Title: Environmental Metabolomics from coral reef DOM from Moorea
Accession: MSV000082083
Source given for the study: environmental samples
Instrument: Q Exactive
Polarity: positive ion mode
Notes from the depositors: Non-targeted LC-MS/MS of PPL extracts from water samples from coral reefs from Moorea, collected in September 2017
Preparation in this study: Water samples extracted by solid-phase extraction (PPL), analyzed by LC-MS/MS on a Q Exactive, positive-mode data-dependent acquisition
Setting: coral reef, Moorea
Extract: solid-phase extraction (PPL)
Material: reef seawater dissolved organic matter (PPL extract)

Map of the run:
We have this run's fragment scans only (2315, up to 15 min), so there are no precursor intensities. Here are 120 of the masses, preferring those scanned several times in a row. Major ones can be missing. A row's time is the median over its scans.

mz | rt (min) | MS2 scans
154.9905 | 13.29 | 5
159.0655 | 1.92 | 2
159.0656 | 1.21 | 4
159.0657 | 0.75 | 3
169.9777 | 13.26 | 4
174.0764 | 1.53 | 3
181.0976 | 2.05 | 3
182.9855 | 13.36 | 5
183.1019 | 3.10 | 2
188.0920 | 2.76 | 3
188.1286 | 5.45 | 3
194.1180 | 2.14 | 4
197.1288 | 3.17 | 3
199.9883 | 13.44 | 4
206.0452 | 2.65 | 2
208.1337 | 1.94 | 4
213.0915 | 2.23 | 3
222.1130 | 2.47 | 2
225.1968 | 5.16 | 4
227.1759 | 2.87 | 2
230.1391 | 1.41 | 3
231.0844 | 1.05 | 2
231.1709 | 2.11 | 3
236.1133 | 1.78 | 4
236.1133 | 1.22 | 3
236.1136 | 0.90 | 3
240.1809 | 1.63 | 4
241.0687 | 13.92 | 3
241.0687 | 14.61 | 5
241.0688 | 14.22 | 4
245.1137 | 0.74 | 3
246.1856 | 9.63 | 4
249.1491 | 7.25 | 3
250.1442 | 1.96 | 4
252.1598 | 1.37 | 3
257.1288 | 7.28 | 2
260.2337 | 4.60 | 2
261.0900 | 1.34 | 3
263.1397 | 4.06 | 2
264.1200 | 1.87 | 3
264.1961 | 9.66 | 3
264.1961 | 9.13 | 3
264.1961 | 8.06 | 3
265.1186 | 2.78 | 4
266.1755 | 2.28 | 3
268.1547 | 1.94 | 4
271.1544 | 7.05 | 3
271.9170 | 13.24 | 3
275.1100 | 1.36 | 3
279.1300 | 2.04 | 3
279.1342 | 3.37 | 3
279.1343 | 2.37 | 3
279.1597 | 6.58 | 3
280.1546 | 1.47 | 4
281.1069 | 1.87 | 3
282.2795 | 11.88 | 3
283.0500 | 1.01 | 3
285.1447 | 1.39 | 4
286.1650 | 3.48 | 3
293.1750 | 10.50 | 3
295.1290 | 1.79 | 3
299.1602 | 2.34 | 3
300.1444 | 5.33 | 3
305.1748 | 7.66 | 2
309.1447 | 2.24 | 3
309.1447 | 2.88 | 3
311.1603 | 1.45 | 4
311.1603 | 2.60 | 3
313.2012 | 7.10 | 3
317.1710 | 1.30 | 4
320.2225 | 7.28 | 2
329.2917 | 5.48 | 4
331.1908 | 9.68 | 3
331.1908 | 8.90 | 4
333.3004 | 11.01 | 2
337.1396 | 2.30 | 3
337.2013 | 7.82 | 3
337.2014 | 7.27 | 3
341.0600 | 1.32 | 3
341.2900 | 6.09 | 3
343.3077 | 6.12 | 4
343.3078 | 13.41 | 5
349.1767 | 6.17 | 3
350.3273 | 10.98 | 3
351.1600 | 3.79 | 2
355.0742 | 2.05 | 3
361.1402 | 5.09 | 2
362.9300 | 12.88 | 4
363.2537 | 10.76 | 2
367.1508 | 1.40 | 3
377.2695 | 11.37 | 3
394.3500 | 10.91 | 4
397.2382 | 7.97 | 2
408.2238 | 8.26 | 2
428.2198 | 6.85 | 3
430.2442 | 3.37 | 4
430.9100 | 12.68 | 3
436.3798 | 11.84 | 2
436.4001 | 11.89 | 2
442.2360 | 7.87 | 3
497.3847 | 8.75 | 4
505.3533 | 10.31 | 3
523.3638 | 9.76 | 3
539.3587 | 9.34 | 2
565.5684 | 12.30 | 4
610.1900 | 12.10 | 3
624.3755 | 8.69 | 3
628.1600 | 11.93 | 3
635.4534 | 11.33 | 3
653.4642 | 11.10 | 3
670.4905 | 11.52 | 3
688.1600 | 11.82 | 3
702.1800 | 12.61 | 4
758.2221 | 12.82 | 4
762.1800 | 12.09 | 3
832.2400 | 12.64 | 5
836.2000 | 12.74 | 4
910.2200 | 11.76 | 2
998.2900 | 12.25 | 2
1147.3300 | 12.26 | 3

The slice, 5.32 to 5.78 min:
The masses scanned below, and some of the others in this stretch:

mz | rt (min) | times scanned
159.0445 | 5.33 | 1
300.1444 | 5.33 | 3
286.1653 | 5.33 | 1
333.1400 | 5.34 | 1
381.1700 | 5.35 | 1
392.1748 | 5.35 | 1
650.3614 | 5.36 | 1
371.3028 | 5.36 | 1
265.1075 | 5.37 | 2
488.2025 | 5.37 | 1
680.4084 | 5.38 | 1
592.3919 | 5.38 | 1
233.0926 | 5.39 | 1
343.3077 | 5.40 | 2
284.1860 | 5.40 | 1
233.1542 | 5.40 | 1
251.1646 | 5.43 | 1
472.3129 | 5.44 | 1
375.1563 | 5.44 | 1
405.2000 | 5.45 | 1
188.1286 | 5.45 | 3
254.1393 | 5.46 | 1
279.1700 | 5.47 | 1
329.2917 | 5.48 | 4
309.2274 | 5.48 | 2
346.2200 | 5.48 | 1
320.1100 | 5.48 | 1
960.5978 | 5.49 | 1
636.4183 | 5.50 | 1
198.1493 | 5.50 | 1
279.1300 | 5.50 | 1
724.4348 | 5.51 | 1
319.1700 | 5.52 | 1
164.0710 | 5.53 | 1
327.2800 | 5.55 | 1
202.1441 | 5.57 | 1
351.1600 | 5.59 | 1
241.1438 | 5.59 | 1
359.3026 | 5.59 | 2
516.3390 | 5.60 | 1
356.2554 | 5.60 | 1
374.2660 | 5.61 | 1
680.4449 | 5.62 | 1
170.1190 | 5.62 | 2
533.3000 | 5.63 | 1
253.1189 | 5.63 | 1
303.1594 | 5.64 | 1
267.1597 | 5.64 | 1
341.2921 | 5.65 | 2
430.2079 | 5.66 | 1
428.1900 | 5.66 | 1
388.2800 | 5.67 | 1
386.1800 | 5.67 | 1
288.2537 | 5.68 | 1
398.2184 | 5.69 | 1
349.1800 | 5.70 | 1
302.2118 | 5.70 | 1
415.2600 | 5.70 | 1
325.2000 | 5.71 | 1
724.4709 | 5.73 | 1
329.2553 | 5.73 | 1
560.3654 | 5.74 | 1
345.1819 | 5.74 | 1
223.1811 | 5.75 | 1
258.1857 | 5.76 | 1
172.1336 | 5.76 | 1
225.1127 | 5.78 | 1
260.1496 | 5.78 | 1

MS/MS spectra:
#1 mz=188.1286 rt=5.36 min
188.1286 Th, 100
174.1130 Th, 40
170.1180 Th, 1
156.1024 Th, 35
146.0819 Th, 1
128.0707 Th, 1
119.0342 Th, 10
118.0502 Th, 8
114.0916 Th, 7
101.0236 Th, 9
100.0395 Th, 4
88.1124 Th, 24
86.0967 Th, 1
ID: Likely formula C9H17NO3 ([M+H]+, ion C9H18NO3+).
Fragment ions:
- 188.1286 C9H18NO3+ precursor
- 174.1130 C8H16NO3+ (CH2 lost)
- 156.1024 C8H14NO2+ (CH4O lost)
- 118.0502 C4H8NO3+ (C5H10 lost)
- 114.0916 C6H12NO+ (C3H6O2 lost)
- 101.0236 C4H5O3+ (C5H13N lost)
- 100.0395 C4H6NO2+ (C5H12O lost)
- 88.1124 C5H14N+ (C4H4O3 lost)
Structure candidates for C9H17NO3 [M+H]+, most likely first:
- methyl 3-(3-methylbutylamino)-3-oxopropanoate, COC(=O)CC(=O)NCCC(C)C 11%
- not listed 89%

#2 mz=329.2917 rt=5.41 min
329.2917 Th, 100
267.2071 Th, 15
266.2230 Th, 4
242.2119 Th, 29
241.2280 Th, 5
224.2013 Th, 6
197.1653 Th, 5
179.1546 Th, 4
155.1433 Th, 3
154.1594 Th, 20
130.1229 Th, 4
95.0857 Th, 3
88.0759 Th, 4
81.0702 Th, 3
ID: By mass alone: 154.1594 C10H20N+, 130.1229 C7H16NO+, 95.0857 C7H11+, 88.0759 C4H10NO+, 81.0702 C6H9+. Ranked ion formulas (unconfirmed): C17H37N4O2+, score 0.36. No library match.

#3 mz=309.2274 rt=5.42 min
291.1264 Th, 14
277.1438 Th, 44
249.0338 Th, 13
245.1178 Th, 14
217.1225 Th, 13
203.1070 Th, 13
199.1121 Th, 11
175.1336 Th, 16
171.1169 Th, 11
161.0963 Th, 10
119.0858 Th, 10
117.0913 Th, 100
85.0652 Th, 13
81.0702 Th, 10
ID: Likely formula C15H32O6 ([M+H]+, ion C15H33O6+).
Fragment ions:
- 175.1336 C9H19O3+ (C6H14O3 lost)
- 161.0963 C11H13O+
- 119.0858 C9H11+
- 117.0913 C6H13O2+ (C9H20O4 lost)
- 85.0652 C5H9O+
- 81.0702 C6H9+

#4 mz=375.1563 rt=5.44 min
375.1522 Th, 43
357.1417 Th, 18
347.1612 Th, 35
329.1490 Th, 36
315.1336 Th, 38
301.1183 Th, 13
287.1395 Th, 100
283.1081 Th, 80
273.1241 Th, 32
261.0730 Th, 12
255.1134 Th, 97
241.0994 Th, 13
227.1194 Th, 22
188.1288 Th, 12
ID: Likely formula C19H22N2O6 ([M+H]+, ion C19H23N2O6+).
Fragment ions:
- 375.1522 C19H23N2O6+ precursor
- 347.1612 C18H23N2O5+ (CO lost)
- 315.1336 C17H19N2O4+ (C2H4O2 lost)
- 301.1183 C16H17N2O4+ (C3H6O2 lost)
- 287.1395 C16H19N2O3+ (C3H4O3 lost)
- 283.1081 C16H15N2O3+ (C3H8O3 lost)
- 273.1241 C15H17N2O3+ (C4H6O3 lost)
- 255.1134 C15H15N2O2+ (C4H8O4 lost)
- 188.1288 C9H18NO3+ (C10H5NO3 lost)
Structure candidates for C19H22N2O6 [M+H]+, most likely first:
- COC(=O)CCc1c(C=O)[nH]c(C=C2NC(=O)C(CCC(=O)O)=C2C)c1C (in silico) 8%
- Cc1c(C=O)[nH]c(Cc2[nH]c(C=O)c(C)c2CCC(=O)O)c1CCC(=O)O 4%
- COC(=O)CCc1c(C=C2NC(=O)C(C)=C2CCC(=O)O)[nH]c(C=O)c1C (in silico) 3%
- COC(=O)CCC1=C(C)C(=O)NC1=Cc1[nH]c(C=O)c(C)c1CCC(=O)O (in silico) 3%
- not listed 82%

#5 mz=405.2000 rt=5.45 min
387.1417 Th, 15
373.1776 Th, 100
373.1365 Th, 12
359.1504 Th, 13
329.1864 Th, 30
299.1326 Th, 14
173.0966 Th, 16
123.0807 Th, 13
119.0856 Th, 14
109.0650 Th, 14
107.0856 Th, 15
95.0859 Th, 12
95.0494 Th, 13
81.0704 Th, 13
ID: By mass alone: 123.0807 C8H11O+, 119.0856 C9H11+, 109.0650 C7H9O+, 107.0856 C8H11+, 95.0859 C7H11+, 95.0494 C6H7O+, 81.0704 C6H9+. No confident formula. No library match.

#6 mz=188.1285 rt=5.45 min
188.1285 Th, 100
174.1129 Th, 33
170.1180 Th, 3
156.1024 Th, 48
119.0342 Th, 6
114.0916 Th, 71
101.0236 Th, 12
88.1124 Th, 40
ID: Likely formula C9H17NO3 ([M+H]+, ion C9H18NO3+).
Fragment ions:
- 188.1285 C9H18NO3+ precursor
- 174.1129 C8H16NO3+ (CH2 lost)
- 170.1180 C9H16NO2+ (H2O lost)
- 156.1024 C8H14NO2+ (CH4O lost)
- 114.0916 C6H12NO+ (C3H6O2 lost)
- 101.0236 C4H5O3+ (C5H13N lost)
- 88.1124 C5H14N+ (C4H4O3 lost)
Structure candidates for C9H17NO3 [M+H]+, most likely first:
- methyl 3-(3-methylbutylamino)-3-oxopropanoate, COC(=O)CC(=O)NCCC(C)C 11%
- not listed 89%

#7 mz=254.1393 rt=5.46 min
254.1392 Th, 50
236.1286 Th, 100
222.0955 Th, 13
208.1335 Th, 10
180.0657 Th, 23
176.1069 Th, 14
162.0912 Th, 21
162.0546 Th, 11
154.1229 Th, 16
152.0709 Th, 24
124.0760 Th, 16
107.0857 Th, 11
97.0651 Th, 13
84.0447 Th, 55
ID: The ion is C13H20NO4+.
Fragment ions:
- 254.1392 C13H20NO4+ precursor
- 236.1286 C13H18NO3+ (H2O lost)
- 208.1335 C12H18NO2+ (CH2O2 lost)
- 180.0657 C9H10NO3+ (C4H10O lost)
- 176.1069 C11H14NO+ (C2H6O3 lost)
- 162.0912 C10H12NO+ (C3H8O3 lost)
- 154.1229 C9H16NO+ (C4H4O3 lost)
- 152.0709 C8H10NO2+ (C5H10O2 lost)
- 124.0760 C7H10NO+ (C6H10O3 lost)
- 107.0857 C8H11+ (C5H9NO4 lost)
- 97.0651 C6H9O+ (C7H11NO3 lost)
- 84.0447 C4H6NO+ (C9H14O3 lost)

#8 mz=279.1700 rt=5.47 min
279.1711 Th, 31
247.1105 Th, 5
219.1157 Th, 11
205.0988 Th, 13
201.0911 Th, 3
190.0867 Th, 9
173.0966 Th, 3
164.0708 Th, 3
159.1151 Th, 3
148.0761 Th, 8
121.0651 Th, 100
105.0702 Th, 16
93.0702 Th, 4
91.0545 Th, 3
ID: By mass alone: 121.0651 C8H9O+, 105.0702 C8H9+. No confident formula. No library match.

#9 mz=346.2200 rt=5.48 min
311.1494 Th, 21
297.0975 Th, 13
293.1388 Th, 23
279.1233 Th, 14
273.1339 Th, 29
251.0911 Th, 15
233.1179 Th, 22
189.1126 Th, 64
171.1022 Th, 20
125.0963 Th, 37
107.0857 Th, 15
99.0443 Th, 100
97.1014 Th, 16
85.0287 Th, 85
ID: By mass alone: 125.0963 C8H13O+, 107.0857 C8H11+, 99.0443 C5H7O2+, 97.1014 C7H13+, 85.0287 C4H5O2+. No confident formula. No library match.

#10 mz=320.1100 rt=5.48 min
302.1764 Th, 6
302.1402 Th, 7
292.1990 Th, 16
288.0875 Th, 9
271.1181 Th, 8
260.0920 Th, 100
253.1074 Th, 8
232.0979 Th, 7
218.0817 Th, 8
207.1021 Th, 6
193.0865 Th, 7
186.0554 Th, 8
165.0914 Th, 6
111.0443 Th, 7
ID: By mass alone: 165.0914 C10H13O2+, 111.0443 C6H7O2+. No confident formula. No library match.

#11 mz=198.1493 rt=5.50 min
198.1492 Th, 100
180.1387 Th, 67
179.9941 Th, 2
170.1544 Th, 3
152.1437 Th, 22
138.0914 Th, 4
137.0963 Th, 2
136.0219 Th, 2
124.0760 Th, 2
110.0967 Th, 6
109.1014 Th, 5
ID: The ion is C11H20NO2+.
Fragment ions:
- 198.1492 C11H20NO2+ precursor
- 180.1387 C11H18NO+ (H2O lost)
- 170.1544 C10H20NO+ (CO lost)
- 152.1437 C10H18N+ (CH2O2 lost)
- 138.0914 C8H12NO+ (C3H8O lost)
- 110.0967 C7H12N+ (C4H8O2 lost)
- 109.1014 C8H13+ (C3H7NO2 lost)

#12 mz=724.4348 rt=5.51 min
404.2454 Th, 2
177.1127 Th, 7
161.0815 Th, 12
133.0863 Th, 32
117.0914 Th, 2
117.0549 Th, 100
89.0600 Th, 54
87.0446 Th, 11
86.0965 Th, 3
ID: Likely formula C31H62O17 ([M+NH4]+, ion C31H66NO17+). Class: Carboxylic acids and derivatives.
Fragment ions:
- 177.1127 C8H17O4+
- 161.0815 C7H13O4+
- 133.0863 C6H13O3+
- 117.0549 C5H9O3+
- 89.0600 C4H9O2+
- 87.0446 C4H7O2+
Structure candidates for C31H62O17 [M+NH4]+, most likely first:
- COC(=O)COCCOCCOCCOCCOCCOCCOCCOCCOCCOCCOCCOCCOCCOCCO 44%
- O=C(O)CCOCCOCCOCCOCCOCCOCCOCCOCCOCCOCCOCCOCCOCCOCCO 9%
- not listed 47%

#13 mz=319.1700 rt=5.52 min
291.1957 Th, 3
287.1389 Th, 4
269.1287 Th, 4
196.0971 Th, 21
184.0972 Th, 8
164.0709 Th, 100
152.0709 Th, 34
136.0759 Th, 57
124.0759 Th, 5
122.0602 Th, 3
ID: No confident formula. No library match.

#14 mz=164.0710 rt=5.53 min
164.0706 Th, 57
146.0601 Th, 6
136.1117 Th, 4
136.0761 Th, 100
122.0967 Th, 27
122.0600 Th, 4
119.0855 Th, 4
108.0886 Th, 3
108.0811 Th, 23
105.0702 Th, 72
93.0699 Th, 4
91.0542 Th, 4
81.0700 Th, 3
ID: The ion is C9H10NO2+.
Fragment ions:
- 164.0706 C9H10NO2+ precursor
- 146.0601 C9H8NO+ (H2O lost)
- 136.0761 C8H10NO+ (CO lost)
- 108.0811 C7H10N+ (C2O2 lost)
- 105.0702 C8H9+ (CHNO2 lost)

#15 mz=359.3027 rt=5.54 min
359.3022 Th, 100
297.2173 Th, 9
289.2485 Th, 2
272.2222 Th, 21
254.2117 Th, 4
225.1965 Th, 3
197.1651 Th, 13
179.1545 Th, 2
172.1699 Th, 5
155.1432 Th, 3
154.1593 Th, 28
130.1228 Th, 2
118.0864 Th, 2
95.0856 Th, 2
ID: Ion formula probably C18H39N4O3+. Another ion of the same compound would help confirm this.
Fragment ions:
- 359.3022 C18H39N4O3+ precursor
- 289.2485 C15H33N2O3+ (C3H6N2 lost)
- 272.2222 C15H30NO3+ (C3H9N3 lost)
- 254.2117 C15H28NO2+ (C3H11N3O lost)
- 225.1965 C13H25N2O+ (C5H14N2O2 lost)
- 197.1651 C11H21N2O+ (C7H18N2O2 lost)
- 179.1545 C11H19N2+
- 172.1699 C10H22NO+ (C8H17N3O2 lost)
- 155.1432 C10H19O+
- 154.1593 C10H20N+
- 130.1228 C7H16NO+
- 118.0864 C5H12NO2+
- 95.0856 C7H11+

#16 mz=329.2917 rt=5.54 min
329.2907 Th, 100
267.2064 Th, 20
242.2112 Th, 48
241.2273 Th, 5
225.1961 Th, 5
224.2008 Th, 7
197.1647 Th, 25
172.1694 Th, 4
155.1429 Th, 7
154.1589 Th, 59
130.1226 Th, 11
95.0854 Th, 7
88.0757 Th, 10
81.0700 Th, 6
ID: By mass alone: 172.1694 C10H22NO+, 154.1589 C10H20N+, 130.1226 C7H16NO+, 95.0854 C7H11+, 88.0757 C4H10NO+, 81.0700 C6H9+. Ranked ion formulas (unconfirmed): C17H37N4O2+, score 0.36. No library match.

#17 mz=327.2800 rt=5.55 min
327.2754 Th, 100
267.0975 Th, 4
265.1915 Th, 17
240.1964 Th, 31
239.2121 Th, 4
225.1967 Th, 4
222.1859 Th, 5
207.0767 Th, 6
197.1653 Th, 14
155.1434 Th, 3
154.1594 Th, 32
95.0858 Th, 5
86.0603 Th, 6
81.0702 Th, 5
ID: By mass alone: 154.1594 C10H20N+, 95.0858 C7H11+, 86.0603 C4H8NO+, 81.0702 C6H9+. No confident formula. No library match.

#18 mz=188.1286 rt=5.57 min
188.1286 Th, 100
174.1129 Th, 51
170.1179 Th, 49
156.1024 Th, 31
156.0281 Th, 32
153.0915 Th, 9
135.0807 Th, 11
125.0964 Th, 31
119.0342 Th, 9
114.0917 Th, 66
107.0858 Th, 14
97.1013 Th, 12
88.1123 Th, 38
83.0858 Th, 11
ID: Likely formula C9H17NO3 ([M+H]+, ion C9H18NO3+).
Fragment ions:
- 188.1286 C9H18NO3+ precursor
- 174.1129 C8H16NO3+ (CH2 lost)
- 170.1179 C9H16NO2+ (H2O lost)
- 156.1024 C8H14NO2+ (CH4O lost)
- 153.0915 C9H13O2+ (H2O + NH3 lost)
- 135.0807 C9H11O+ (2 H2O + NH3 lost)
- 125.0964 C8H13O+ (CH5NO2 lost)
- 114.0917 C6H12NO+ (C3H6O2 lost)
- 107.0858 C8H11+
- 97.1013 C7H13+ (C2H5NO3 lost)
- 88.1123 C5H14N+ (C4H4O3 lost)
- 83.0858 C6H11+ (C3H7NO3 lost)

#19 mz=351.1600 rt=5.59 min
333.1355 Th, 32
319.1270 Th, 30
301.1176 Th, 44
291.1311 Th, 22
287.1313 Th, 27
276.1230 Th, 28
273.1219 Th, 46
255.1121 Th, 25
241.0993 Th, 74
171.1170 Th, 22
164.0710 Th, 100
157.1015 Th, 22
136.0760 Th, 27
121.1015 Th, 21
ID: By mass alone: 171.1170 C13H15+, 157.1015 C12H13+, 136.0760 C8H10NO+, 121.1015 C9H13+. Possible markers: 136.0760 (tyrosine immonium). No confident formula. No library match.

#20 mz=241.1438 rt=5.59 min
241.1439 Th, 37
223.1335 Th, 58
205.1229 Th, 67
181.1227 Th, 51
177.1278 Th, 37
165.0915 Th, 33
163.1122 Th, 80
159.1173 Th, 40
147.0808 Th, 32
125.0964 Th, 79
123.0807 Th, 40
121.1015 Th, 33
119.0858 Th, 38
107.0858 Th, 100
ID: Likely formula C13H20O4 ([M+H]+, ion C13H21O4+).
Fragment ions:
- 241.1439 C13H21O4+ precursor
- 223.1335 C13H19O3+ (H2O lost)
- 205.1229 C13H17O2+ (2 H2O lost)
- 181.1227 C11H17O2+ (C2H4O2 lost)
- 177.1278 C12H17O+ (CH2O2 + H2O lost)
- 165.0915 C10H13O2+ (C3H8O2 lost)
- 163.1122 C11H15O+ (C2H6O3 lost)
- 159.1173 C12H15+
- 147.0808 C10H11O+
- 125.0964 C8H13O+ (C5H8O3 lost)
- 123.0807 C8H11O+ (C5H10O3 lost)
- 121.1015 C9H13+ (C4H8O4 lost)
- 119.0858 C9H11+ (C4H10O4 lost)
- 107.0858 C8H11+ (C5H10O4 lost)

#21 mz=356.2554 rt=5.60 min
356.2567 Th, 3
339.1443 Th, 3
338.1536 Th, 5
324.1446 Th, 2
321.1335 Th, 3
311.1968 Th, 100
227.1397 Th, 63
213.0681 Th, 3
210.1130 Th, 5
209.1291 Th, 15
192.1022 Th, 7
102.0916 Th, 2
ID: Losses from the precursor: C2H7N to 311.1968. Ranked ion formulas (unconfirmed): C18H34N3O4+, score 0.34. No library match.

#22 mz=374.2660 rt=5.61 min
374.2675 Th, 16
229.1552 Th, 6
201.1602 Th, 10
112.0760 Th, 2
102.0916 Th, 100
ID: Ion formula probably C18H36N3O5+.
Fragment ions:
- 374.2675 C18H36N3O5+ precursor
- 229.1552 C11H21N2O3+ (C7H15NO2 lost)
- 201.1602 C10H21N2O2+ (C8H15NO3 lost)
- 102.0916 C5H12NO+

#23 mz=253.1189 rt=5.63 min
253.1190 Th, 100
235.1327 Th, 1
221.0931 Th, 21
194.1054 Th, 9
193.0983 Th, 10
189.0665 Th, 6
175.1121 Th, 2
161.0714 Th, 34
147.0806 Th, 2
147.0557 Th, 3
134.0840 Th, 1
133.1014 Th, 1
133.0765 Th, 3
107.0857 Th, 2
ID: Likely formula C12H16N2O4 ([M+H]+, ion C12H17N2O4+).
Fragment ions:
- 253.1190 C12H17N2O4+ precursor
- 221.0931 C11H13N2O3+ (CH4O lost)
- 194.1054 C10H14N2O2+•
- 193.0983 C10H13N2O2+ (C2H4O2 lost)
- 189.0665 C10H9N2O2+
- 161.0714 C9H9N2O+ (C3H8O3 lost)
- 147.0806 C10H11O+ (C2H6N2O3 lost)
- 147.0557 C8H7N2O+ (C4H10O3 lost)
- 133.1014 C10H13+ (C2H4N2O4 lost)
- 133.0765 C8H9N2+ (C4H8O4 lost)
- 107.0857 C8H11+ (C4H6N2O4 lost)
Structure candidates for C12H16N2O4 [M+H]+, most likely first:
- methyl 3-[5-(3-methoxy-3-oxopropyl)pyrazin-2-yl]propanoate, COC(=O)CCc1cnc(CCC(=O)OC)cn1 11%
- not listed 89%

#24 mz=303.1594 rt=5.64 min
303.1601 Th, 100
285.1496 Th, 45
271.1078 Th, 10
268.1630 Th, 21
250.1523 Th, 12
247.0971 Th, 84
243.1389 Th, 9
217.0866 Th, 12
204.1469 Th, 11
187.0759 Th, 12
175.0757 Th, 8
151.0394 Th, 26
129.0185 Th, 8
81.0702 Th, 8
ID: The ion is C18H23O4+.
Fragment ions:
- 303.1601 C18H23O4+ precursor
- 285.1496 C18H21O3+ (H2O lost)
- 247.0971 C14H15O4+ (C4H8 lost)
- 243.1389 C16H19O2+ (C2H4O2 lost)
- 217.0866 C13H13O3+ (C5H10O lost)
- 187.0759 C12H11O2+ (C6H12O2 lost)
- 175.0757 C11H11O2+ (C7H12O2 lost)
- 151.0394 C8H7O3+ (C10H16O lost)
- 129.0185 C5H5O4+ (C13H18 lost)
- 81.0702 C6H9+

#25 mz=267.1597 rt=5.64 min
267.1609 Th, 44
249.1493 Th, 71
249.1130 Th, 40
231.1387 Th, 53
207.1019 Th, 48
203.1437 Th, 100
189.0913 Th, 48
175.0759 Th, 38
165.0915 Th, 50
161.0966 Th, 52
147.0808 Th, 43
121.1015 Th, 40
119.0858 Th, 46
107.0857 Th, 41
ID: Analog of parthenolide (C=C1C(=O)OC2C1CCC(C)=CCCC1(C)OC21); mass difference +18.0106, +H2O. That gives C15H23O4+. Treat the relationship as a lead only.
Fragment ions:
- 267.1609 C15H23O4+ precursor
- 249.1493 C15H21O3+ (H2O lost)
- 231.1387 C15H19O2+ (2 H2O lost)
- 207.1019 C12H15O3+ (C3H8O lost)
- 203.1437 C14H19O+ (CH2O2 + H2O lost)
- 189.0913 C12H13O2+
- 165.0915 C10H13O2+ (C5H10O2 lost)
- 161.0966 C11H13O+ (C4H10O3 lost)
- 147.0808 C10H11O+ (C5H12O3 lost)
- 121.1015 C9H13+ (C6H10O4 lost)
- 119.0858 C9H11+ (C6H12O4 lost)
- 107.0857 C8H11+ (C7H12O4 lost)

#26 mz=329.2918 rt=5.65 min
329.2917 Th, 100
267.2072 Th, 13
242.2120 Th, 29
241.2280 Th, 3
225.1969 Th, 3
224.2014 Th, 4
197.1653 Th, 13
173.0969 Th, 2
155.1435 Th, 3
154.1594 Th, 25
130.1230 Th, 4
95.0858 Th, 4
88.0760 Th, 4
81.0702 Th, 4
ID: By mass alone: 154.1594 C10H20N+, 130.1230 C7H16NO+, 95.0858 C7H11+, 88.0760 C4H10NO+, 81.0702 C6H9+. Ranked ion formulas (unconfirmed): C17H37N4O2+, score 0.38. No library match.

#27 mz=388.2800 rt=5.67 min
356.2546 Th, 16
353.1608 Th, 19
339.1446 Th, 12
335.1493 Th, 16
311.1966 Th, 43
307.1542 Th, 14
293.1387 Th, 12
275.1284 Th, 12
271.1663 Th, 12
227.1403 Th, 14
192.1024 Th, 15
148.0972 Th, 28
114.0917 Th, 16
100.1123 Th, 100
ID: Losses from the precursor: CH4O to 356.2546. By mass alone: 148.0972 C6H14NO3+, 114.0917 C6H12NO+, 100.1123 C6H14N+. No confident formula. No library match.

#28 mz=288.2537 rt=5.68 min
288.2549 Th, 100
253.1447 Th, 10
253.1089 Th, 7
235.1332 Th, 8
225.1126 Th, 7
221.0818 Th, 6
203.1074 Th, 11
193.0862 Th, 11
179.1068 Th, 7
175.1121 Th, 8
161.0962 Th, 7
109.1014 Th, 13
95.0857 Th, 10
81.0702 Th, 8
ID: Ion formula probably C16H34NO3+.

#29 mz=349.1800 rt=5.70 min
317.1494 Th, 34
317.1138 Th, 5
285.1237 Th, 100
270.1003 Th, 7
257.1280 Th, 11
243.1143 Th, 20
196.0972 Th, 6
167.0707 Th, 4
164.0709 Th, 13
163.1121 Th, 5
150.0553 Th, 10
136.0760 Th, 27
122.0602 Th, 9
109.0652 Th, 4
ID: By mass alone: 136.0760 C8H10NO+, 122.0602 C7H8NO+. Possible markers: 136.0760 (tyrosine immonium). No confident formula. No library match.

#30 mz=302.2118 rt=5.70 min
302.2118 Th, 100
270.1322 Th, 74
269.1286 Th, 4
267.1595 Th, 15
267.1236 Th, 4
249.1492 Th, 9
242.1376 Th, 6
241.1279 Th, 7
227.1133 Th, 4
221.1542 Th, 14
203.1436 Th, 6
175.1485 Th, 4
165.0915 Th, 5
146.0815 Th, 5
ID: By mass alone: 165.0915 C10H13O2+. No confident formula. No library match.

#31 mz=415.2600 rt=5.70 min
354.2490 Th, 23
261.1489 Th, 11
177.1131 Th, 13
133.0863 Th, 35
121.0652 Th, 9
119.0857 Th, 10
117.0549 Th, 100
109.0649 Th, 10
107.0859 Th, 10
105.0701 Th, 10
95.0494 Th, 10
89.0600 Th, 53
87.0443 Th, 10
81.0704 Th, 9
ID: By mass alone: 133.0863 C6H13O3+, 121.0652 C8H9O+, 119.0857 C9H11+, 117.0549 C5H9O3+, 109.0649 C7H9O+, 107.0859 C8H11+, 105.0701 C8H9+, 95.0494 C6H7O+, 89.0600 C4H9O2+, 87.0443 C4H7O2+, 81.0704 C6H9+. Possible markers: 133.0863 (polyethylene glycol unit), 89.0600 (polyethylene glycol unit). No confident formula. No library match.

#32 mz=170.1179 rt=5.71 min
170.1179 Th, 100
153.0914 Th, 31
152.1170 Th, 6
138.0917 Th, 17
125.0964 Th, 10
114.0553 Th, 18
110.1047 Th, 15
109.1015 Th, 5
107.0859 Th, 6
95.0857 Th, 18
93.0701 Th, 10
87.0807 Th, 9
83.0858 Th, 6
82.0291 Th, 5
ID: Likely formula C9H15NO2 ([M+H]+, ion C9H16NO2+).
Fragment ions:
- 170.1179 C9H16NO2+ precursor
- 153.0914 C9H13O2+ (NH3 lost)
- 138.0917 C8H12NO+ (CH4O lost)
- 125.0964 C8H13O+ (CH3NO lost)
- 114.0553 C5H8NO2+ (C4H8 lost)
- 109.1015 C8H13+ (CH3NO2 lost)
- 107.0859 C8H11+ (CH5NO2 lost)
- 95.0857 C7H11+ (C2H5NO2 lost)
- 93.0701 C7H9+ (C2H7NO2 lost)
- 87.0807 C5H11O+ (C4H5NO lost)
- 83.0858 C6H11+ (C3H5NO2 lost)
- 82.0291 C4H4NO+ (C5H12O lost)

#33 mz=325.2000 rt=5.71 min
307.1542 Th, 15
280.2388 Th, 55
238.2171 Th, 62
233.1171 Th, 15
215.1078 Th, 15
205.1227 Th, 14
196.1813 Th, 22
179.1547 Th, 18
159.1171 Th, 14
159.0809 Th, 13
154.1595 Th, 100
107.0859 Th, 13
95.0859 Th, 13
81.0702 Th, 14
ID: By mass alone: 159.1171 C12H15+, 154.1595 C10H20N+, 107.0859 C8H11+, 95.0859 C7H11+, 81.0702 C6H9+. No confident formula. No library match.

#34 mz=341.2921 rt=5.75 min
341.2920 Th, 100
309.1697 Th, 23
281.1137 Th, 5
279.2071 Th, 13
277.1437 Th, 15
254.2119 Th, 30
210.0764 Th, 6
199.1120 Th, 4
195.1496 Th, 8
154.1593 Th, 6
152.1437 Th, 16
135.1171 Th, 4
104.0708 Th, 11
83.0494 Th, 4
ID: Ion formula probably C21H38N2Na+. Another ion of the same compound would help confirm this.

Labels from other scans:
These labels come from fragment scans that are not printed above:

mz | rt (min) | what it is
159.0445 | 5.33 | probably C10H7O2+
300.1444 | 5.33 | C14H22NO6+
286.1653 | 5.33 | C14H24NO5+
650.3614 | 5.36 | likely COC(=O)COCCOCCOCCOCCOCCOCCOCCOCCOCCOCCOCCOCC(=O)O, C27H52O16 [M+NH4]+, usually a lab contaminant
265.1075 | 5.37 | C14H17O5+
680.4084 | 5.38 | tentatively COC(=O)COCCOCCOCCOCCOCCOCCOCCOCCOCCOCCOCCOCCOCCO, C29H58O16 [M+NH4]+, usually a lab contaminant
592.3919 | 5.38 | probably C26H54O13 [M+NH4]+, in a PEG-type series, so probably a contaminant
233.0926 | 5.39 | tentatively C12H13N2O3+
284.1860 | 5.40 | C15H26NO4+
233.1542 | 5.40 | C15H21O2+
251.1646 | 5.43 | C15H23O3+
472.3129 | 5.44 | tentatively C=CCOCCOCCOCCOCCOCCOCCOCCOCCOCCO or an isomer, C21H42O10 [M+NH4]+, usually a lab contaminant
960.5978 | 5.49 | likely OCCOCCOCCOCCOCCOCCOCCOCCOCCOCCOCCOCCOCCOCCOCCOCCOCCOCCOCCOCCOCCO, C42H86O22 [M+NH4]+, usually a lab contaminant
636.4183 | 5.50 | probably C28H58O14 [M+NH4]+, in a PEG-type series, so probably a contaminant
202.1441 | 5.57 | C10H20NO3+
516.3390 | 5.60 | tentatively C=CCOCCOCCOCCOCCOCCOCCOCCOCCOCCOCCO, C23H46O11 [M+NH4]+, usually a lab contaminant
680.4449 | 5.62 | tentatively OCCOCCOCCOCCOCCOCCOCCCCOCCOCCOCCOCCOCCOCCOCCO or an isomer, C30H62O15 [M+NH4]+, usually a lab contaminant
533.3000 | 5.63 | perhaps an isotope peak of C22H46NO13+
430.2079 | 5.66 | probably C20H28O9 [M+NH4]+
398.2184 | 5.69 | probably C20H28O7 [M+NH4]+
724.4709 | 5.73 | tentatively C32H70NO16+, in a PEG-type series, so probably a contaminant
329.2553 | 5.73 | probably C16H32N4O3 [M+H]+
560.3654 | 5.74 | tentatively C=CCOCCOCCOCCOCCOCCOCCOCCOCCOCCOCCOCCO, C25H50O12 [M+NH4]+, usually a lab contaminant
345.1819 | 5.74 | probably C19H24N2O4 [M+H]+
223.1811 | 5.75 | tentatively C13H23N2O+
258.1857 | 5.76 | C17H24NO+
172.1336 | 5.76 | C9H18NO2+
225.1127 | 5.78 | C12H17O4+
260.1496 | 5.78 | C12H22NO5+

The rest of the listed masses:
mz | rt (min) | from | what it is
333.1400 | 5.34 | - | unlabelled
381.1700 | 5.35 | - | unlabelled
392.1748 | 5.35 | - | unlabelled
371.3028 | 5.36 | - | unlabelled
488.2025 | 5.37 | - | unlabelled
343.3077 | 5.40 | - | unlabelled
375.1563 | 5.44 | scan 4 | probably C19H22N2O6 [M+H]+
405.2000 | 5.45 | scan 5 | unlabelled
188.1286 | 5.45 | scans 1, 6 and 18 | probably C9H17NO3 [M+H]+
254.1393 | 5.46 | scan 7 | C13H20NO4+
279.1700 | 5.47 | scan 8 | unlabelled
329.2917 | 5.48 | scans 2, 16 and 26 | unlabelled
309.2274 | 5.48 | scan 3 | probably C15H32O6 [M+H]+
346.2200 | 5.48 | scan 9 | unlabelled
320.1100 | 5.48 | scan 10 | unlabelled
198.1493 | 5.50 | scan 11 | C11H20NO2+
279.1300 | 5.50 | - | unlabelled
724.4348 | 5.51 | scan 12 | probably C31H62O17 [M+NH4]+
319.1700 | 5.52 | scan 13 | unlabelled
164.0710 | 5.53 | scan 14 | C9H10NO2+
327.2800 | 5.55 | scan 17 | unlabelled
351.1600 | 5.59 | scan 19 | unlabelled
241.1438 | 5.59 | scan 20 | probably C13H20O4 [M+H]+
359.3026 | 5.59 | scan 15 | tentatively C18H39N4O3+
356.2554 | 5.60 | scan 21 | unlabelled
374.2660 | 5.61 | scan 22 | tentatively C18H36N3O5+
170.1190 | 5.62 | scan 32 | probably C9H15NO2 [M+H]+
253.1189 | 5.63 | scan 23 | probably C12H16N2O4 [M+H]+
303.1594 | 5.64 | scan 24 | C18H23O4+
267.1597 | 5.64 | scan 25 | C15H23O4+
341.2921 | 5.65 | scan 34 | tentatively C21H38N2Na+
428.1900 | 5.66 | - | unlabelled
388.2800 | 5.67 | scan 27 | unlabelled
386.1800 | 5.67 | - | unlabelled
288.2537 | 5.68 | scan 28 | tentatively C16H34NO3+
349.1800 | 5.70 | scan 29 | unlabelled
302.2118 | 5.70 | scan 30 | unlabelled
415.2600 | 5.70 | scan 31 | unlabelled
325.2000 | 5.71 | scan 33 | unlabelled